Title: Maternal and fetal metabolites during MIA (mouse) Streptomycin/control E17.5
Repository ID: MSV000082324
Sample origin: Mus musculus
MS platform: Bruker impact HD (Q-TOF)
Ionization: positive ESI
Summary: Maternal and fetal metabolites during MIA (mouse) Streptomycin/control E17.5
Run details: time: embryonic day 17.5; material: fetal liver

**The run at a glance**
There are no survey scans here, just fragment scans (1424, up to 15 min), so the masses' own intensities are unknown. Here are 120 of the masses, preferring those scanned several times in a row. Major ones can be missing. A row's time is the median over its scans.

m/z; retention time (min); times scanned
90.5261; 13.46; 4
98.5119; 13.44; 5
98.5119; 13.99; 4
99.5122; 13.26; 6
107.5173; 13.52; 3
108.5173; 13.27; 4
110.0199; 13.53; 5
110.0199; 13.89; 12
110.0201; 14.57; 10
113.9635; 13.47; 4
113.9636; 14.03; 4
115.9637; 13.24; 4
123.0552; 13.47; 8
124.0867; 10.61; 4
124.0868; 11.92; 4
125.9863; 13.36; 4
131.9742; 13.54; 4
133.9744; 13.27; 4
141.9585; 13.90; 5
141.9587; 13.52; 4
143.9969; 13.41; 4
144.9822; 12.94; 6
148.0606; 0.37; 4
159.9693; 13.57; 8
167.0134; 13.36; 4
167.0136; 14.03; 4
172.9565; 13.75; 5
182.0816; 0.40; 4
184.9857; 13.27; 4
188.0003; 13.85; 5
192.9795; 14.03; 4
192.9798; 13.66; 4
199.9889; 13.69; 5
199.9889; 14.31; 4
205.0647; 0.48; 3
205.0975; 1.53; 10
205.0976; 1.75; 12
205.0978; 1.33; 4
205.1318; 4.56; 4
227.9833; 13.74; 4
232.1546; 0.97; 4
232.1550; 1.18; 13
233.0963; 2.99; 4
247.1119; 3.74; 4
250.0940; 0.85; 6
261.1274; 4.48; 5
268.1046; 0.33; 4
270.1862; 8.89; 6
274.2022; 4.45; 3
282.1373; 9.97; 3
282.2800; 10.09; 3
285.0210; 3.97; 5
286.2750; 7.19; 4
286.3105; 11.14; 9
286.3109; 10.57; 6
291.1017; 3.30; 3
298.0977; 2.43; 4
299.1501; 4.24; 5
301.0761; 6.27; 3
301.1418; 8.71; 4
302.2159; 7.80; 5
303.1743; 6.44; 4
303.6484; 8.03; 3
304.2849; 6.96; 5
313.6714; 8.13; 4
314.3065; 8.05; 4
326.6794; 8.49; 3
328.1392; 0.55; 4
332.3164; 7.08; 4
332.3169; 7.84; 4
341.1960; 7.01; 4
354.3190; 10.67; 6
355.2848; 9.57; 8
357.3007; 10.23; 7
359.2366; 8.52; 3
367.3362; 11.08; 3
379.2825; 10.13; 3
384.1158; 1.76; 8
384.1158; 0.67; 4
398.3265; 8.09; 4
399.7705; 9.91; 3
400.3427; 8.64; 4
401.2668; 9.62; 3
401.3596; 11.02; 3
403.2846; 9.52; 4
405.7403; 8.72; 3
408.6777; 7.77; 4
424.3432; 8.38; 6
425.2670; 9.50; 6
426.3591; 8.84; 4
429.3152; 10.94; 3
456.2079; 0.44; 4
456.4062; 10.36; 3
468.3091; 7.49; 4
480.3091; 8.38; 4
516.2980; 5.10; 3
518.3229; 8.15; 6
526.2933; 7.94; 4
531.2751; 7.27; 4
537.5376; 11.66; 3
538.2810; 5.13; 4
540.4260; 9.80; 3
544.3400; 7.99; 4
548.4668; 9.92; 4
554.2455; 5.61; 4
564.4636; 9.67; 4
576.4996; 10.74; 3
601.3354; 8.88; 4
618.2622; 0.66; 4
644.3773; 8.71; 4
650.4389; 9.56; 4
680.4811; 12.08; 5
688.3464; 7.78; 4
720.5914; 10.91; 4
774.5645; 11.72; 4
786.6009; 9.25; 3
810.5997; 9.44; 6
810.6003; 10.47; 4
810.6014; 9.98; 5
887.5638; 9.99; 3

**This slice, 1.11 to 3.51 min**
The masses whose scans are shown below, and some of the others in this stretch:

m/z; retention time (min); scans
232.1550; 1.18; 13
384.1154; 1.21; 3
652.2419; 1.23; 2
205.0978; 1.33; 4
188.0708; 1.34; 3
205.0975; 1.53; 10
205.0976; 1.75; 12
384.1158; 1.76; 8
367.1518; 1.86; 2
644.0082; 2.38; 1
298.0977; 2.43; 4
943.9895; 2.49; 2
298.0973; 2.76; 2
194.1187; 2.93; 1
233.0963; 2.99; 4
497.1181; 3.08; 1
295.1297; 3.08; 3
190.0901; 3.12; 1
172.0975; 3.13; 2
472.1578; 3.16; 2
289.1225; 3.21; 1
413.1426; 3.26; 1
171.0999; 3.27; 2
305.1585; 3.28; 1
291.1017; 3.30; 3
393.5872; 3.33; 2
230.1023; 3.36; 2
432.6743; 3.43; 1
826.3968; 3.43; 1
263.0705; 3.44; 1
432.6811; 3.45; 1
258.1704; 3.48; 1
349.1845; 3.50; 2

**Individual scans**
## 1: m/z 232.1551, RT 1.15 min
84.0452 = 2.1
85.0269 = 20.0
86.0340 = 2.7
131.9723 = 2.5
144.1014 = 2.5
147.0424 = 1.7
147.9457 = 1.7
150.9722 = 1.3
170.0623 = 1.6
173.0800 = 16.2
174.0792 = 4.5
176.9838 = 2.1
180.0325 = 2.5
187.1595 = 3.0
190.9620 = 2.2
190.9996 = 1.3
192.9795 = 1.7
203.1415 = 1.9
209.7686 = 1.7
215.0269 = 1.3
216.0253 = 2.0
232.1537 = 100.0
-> [M+H]+ of CAR 4:0, C11H21NO4 (rule-based lipid annotation).
Peaks: 232.1537 C11H22NO4+ precursor | 173.0800 C8H13O4+ (loss of C3H9N) | 144.1014 C7H14NO2+ (loss of C4H8O2) | 85.0269 C4H5O2+ (loss of C7H17NO2) | 84.0452 C4H6NO+ (loss of C7H16O3)

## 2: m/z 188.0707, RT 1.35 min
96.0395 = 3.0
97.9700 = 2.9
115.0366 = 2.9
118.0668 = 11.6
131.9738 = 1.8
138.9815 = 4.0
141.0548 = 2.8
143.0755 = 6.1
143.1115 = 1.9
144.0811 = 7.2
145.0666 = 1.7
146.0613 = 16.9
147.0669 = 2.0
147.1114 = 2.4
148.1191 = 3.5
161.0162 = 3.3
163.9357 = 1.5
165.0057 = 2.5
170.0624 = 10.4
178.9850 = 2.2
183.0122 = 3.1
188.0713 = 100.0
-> The ion is C11H10NO2+.

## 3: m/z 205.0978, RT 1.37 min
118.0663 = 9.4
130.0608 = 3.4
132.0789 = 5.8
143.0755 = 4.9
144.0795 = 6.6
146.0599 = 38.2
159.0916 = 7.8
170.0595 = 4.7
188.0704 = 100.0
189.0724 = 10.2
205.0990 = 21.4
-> Neutral formula C11H12N2O2 ([M+H]+); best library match Tryptophan, SMILES NC(Cc1c[nH]c2ccccc12)C(=O)O. Could also be O=C(O)CNCc1c[nH]c2ccccc12.
Peaks: 205.0990 C11H13N2O2+ precursor | 188.0704 C11H10NO2+ (loss of NH3) | 170.0595 C11H8NO+ (loss of H2O + NH3) | 159.0916 C10H11N2+ (loss of CH2O2) | 146.0599 C9H8NO+ (loss of C2H5NO) | 144.0795 C10H10N+ (loss of CH3NO2) | 118.0663 C8H8N+ (loss of C3H5NO2)

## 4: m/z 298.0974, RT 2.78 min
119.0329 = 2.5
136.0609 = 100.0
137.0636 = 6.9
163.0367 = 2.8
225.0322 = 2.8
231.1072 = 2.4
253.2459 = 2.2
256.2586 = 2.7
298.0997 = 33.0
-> [M+H]+ of C11H15N5O3S; best candidate, uncertain: 5'-methylthioadenosine, CSCC1OC(n2cnc3c(N)ncnc32)C(O)C1O. (p = 0.55).
Candidates for C11H15N5O3S [M+H]+, with the chance of each: 5'-methylthioadenosine, CSCC1OC(n2cnc3c(N)ncnc32)C(O)C1O: 55% | not listed: 45%
Peaks: 298.0997 C11H16N5O3S+ precursor | 136.0609 C5H6N5+ (loss of C6H10O3S)

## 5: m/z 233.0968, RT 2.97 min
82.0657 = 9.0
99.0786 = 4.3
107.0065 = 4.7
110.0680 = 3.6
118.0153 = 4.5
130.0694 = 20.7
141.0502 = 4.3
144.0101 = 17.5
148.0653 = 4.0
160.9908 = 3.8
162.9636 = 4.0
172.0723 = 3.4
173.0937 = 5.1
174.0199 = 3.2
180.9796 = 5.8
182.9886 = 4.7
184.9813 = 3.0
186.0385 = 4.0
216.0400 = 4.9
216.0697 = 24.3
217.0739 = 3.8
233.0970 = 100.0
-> Best ion formula, uncertain: C9H17N2O3S+. This scan alone may not settle the call. (p = 0.79).
Peaks: 233.0970 C9H17N2O3S+ precursor | 216.0697 C9H14NO3S+ (loss of NH3) | 144.0101 C5H6NO2S+ (loss of C4H11NO) | 130.0694 C6H12NS+ (loss of C3H5NO3) | 82.0657 C5H8N+ (loss of C4H9NO3S)

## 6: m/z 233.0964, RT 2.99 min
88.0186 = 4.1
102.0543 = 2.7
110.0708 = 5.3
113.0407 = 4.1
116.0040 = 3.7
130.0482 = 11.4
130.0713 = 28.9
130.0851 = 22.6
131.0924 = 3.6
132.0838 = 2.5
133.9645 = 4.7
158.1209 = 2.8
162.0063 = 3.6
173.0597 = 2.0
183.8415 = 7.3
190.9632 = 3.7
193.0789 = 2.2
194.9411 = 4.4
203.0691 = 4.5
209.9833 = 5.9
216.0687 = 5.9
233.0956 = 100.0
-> Best ion formula, uncertain: C9H17N2O3S+. This scan alone may not settle the call.

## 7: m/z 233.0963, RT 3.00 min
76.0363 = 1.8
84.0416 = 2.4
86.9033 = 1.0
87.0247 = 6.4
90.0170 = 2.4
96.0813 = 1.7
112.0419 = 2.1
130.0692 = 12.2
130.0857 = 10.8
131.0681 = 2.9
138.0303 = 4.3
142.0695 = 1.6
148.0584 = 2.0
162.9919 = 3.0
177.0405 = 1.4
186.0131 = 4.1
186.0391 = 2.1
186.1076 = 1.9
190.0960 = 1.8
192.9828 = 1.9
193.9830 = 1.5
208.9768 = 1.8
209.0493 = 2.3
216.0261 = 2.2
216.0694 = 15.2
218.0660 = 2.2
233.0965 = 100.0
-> Best ion formula, uncertain: C9H17N2O3S+. This scan alone may not settle the call.

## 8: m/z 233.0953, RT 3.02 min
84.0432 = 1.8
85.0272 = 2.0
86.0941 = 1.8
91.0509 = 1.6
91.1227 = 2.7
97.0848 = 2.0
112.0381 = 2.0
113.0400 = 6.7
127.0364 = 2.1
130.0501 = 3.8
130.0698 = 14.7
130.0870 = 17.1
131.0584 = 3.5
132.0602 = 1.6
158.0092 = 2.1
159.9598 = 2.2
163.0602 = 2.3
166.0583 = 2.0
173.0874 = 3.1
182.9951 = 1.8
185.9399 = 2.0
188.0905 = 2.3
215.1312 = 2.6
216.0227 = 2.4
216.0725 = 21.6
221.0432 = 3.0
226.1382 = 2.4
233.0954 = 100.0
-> Best ion formula, uncertain: C9H17N2O3S+.

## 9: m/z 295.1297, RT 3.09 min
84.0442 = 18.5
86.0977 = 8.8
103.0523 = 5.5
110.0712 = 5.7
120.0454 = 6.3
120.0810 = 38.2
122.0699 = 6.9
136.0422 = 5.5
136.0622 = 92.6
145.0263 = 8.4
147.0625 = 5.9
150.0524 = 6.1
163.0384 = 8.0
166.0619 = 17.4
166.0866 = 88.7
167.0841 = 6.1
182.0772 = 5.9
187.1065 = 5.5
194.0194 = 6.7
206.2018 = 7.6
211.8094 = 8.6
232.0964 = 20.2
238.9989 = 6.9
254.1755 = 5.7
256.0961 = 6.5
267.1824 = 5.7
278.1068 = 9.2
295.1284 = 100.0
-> [M+H]+ of C14H18N2O5, probably Glutamylphenylalanine, NC(CCC(=O)NC(Cc1ccccc1)C(=O)O)C(=O)O. (p = 0.82).
Candidates for C14H18N2O5 [M+H]+, with the chance of each: Glutamylphenylalanine, NC(CCC(=O)NC(Cc1ccccc1)C(=O)O)C(=O)O: 82% | not listed: 18%
Peaks: 295.1284 C14H19N2O5+ precursor | 232.0964 C13H14NO3+ (loss of CH5NO2) | 187.1065 C8H15N2O3+ (loss of C6H4O2) | 167.0841 C13H11+ | 166.0866 C9H12NO2+ (*NC(Cc1ccccc1)C(=O)O) | 163.0384 C9H7O3+ (loss of C5H12N2O2) | 120.0810 C8H10N+ phenylalanine immonium | 120.0454 C7H6NO+ (loss of C7H13NO4) | 86.0977 C5H12N+ | 84.0442 C4H6NO+

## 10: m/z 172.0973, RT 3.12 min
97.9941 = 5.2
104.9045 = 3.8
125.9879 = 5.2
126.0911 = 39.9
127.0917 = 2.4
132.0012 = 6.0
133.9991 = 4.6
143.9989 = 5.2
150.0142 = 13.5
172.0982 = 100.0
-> Likely formula C8H13NO3 ([M+H]+, ion C8H14NO3+). This scan alone may not settle the call. (p = 0.76).
Peaks: 172.0982 C8H14NO3+ precursor | 126.0911 C7H12NO+ (loss of CH2O2)

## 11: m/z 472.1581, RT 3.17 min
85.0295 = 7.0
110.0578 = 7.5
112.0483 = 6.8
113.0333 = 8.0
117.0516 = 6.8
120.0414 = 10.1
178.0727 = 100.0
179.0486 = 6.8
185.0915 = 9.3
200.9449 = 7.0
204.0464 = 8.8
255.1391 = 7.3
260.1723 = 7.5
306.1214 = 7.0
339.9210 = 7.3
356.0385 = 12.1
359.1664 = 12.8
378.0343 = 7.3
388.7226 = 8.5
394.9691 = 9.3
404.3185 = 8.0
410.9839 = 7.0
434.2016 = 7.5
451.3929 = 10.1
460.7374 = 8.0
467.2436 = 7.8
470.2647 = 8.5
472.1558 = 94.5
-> Best ion formula, uncertain: C20H22N7O7+. This scan alone may not settle the call. (p = 0.69).
Candidates for C20H21N7O7 [M+H]+, with the chance of each: 10-Formyldihydrofolate, Nc1nc2c(c(=O)[nH]1)N=C(CN(C=O)c1ccc(C(=O)NC(CCC(=O)O)C(=O)O)cc1)CN2: 29% | not listed: 71%
Peaks: 472.1558 C20H22N7O7+ precursor | 185.0915 C8H13N2O3+ | 179.0486 C13H7O+ | 178.0727 C7H8N5O+ | 85.0295 C4H5O2+

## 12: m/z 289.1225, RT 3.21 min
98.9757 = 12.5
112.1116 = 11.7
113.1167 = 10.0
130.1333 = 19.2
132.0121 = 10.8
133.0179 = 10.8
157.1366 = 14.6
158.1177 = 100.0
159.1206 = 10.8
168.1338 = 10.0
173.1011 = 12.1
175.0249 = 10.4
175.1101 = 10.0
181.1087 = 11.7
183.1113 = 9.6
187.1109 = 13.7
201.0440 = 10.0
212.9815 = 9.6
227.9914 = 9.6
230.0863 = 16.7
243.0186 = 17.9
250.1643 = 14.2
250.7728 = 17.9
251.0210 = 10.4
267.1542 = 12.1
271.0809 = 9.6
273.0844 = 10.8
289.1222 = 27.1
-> Low-mass fragments fit 112.1116 C7H14N+.

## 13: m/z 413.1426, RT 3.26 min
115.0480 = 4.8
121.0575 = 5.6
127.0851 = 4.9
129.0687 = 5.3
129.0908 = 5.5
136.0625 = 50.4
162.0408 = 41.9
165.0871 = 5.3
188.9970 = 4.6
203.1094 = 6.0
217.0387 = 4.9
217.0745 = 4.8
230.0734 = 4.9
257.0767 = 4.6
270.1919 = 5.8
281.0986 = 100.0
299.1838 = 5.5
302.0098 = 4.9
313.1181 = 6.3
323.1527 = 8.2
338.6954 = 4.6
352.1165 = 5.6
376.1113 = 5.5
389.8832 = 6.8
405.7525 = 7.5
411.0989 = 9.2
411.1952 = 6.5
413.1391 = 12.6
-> [M+H]+ of C15H20N6O8; best candidate, uncertain: N6-Threonylcarbamoyladenosine, CC(O)C(NC(=O)Nc1ncnc2c1ncn2C1OC(CO)C(O)C1O)C(=O)O. (p = 0.51).
Candidates for C15H20N6O8 [M+H]+, with the chance of each: N6-Threonylcarbamoyladenosine, CC(O)C(NC(=O)Nc1ncnc2c1ncn2C1OC(CO)C(O)C1O)C(=O)O: 51% | CC(O)C(NC(=O)Nc1ncnc2c1ncn2C1(O)COC(CO)C1O)C(=O)O: 9% | CC(O)C(NC(=O)Nc1ncnc2c1ncn2C1(CO)OCC(O)C1O)C(=O)O: 6% | not listed: 34%
Peaks: 413.1391 C15H21N6O8+ precursor | 281.0986 C10H13N6O4+ (loss of C5H8O4) | 257.0767 C10H13N2O6+ (loss of C5H8N4O2) | 136.0625 C5H6N5+ | 129.0908 C7H13O2+ | 129.0687 C10H9+

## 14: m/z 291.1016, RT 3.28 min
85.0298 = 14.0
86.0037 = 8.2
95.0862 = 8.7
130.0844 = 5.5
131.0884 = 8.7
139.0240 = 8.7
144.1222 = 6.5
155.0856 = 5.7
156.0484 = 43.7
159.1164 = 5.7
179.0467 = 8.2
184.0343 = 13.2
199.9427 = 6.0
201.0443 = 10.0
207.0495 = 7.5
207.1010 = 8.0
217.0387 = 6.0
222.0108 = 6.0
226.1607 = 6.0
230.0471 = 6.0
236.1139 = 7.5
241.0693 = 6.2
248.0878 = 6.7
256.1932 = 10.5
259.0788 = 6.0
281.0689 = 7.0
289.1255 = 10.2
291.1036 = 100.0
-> Low-mass fragments fit 155.0856 C12H11+, 95.0862 C7H11+.

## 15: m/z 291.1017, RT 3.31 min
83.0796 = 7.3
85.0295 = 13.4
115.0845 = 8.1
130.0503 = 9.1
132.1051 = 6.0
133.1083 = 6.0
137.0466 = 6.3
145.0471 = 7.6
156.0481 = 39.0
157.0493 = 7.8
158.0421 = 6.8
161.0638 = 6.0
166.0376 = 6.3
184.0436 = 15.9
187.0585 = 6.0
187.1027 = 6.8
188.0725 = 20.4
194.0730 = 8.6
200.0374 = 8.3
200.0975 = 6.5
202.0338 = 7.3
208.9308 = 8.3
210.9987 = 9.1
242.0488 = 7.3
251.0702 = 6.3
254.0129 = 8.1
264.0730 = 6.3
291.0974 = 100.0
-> Neutral losses: C3H9NO2 to 200.0374. Low-mass fragments fit 85.0295 C4H5O2+.

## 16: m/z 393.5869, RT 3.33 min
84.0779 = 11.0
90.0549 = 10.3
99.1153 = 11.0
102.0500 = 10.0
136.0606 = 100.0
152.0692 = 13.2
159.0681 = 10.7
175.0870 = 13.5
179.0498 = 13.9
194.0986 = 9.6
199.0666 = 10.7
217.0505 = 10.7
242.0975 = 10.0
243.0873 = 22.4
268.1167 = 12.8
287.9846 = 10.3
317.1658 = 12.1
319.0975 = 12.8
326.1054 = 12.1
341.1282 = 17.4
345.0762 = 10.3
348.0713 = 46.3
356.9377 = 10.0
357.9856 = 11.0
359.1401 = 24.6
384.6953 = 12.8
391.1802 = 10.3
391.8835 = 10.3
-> Low-mass fragments fit 99.1153 C7H15+, 90.0549 C3H8NO2+.

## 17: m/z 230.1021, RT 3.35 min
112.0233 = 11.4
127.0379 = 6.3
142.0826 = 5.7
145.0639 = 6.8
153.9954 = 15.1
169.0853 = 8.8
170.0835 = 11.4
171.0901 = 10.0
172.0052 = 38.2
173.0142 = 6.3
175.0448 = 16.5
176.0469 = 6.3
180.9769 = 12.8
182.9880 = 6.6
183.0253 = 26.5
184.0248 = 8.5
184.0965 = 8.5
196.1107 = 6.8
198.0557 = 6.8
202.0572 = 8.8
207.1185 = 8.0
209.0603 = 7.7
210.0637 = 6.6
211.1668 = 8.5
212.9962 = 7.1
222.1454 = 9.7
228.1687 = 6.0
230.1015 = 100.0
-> The ion is C10H16NO5+. This scan alone may not settle the call.

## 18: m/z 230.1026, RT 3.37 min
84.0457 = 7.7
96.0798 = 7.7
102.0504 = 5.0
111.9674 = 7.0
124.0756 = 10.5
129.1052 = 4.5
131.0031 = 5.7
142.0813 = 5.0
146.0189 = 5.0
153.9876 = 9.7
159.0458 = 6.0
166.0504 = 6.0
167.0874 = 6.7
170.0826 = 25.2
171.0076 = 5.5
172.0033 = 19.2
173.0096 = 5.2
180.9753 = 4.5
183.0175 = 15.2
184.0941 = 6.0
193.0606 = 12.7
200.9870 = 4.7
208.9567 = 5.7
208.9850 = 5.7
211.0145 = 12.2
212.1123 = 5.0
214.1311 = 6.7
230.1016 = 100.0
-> Best ion formula, uncertain: C10H16NO5+.

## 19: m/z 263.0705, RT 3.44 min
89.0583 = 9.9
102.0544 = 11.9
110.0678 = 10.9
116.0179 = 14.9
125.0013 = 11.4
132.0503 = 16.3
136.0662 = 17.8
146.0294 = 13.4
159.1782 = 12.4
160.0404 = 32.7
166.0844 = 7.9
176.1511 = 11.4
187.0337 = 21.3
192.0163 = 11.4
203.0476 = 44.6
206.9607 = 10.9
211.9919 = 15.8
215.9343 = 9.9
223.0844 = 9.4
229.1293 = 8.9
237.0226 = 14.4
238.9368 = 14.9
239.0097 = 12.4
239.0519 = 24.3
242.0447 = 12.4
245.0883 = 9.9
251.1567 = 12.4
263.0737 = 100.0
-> Neutral losses: C2H4O2 to 203.0476. Low-mass fragments fit 102.0544 C4H8NO2+, 89.0583 C4H9O2+.

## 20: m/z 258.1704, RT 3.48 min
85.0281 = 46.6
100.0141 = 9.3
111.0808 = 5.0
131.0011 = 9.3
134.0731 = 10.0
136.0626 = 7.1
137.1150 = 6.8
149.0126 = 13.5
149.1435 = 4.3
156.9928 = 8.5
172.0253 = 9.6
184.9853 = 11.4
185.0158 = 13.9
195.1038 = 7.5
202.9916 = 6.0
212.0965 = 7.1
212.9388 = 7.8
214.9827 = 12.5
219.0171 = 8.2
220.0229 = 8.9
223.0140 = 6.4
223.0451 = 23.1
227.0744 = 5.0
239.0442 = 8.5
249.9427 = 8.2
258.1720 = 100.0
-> Best ion formula, uncertain: C13H24NO4+. This scan alone may not settle the call.

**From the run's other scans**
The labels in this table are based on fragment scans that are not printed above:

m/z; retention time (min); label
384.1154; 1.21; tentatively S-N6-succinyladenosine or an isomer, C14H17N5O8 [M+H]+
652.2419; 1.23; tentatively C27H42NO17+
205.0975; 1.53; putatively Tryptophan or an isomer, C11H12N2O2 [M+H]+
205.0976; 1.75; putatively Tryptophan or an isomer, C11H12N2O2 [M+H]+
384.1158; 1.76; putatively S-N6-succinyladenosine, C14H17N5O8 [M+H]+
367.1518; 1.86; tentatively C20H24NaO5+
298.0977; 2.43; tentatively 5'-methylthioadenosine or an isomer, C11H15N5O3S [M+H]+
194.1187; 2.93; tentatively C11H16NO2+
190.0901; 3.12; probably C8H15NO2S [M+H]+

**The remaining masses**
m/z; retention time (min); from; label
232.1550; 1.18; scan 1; CAR 4:0, C11H21NO4 [M+H]+
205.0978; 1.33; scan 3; putatively Tryptophan or an isomer, C11H12N2O2 [M+H]+
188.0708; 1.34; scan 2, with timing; probably [M+H-NH3]+ of the molecule that gives 205.0978 (putatively Tryptophan or an isomer)
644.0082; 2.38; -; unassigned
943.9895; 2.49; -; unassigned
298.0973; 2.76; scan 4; tentatively 5'-methylthioadenosine, C11H15N5O3S [M+H]+
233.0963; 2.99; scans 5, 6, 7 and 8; tentatively C9H17N2O3S+
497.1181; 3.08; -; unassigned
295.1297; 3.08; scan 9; likely Glutamylphenylalanine, C14H18N2O5 [M+H]+
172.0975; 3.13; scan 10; probably C8H13NO3 [M+H]+
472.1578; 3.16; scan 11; tentatively C20H22N7O7+
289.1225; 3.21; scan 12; unassigned
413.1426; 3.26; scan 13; tentatively N6-Threonylcarbamoyladenosine, C15H20N6O8 [M+H]+
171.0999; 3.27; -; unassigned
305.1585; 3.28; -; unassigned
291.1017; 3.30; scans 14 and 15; unassigned
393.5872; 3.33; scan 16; unassigned
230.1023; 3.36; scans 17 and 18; probably C10H16NO5+
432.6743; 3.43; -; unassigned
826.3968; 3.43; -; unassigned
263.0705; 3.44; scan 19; unassigned
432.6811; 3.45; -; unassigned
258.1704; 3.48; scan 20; tentatively C13H24NO4+
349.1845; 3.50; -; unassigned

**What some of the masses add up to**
- At 1.33 min, 2 masses probably come from one molecule, putatively Tryptophan or an isomer (C11H12N2O2): 205.0978 [M+H]+ and 188.0708 [M+H-NH3]+.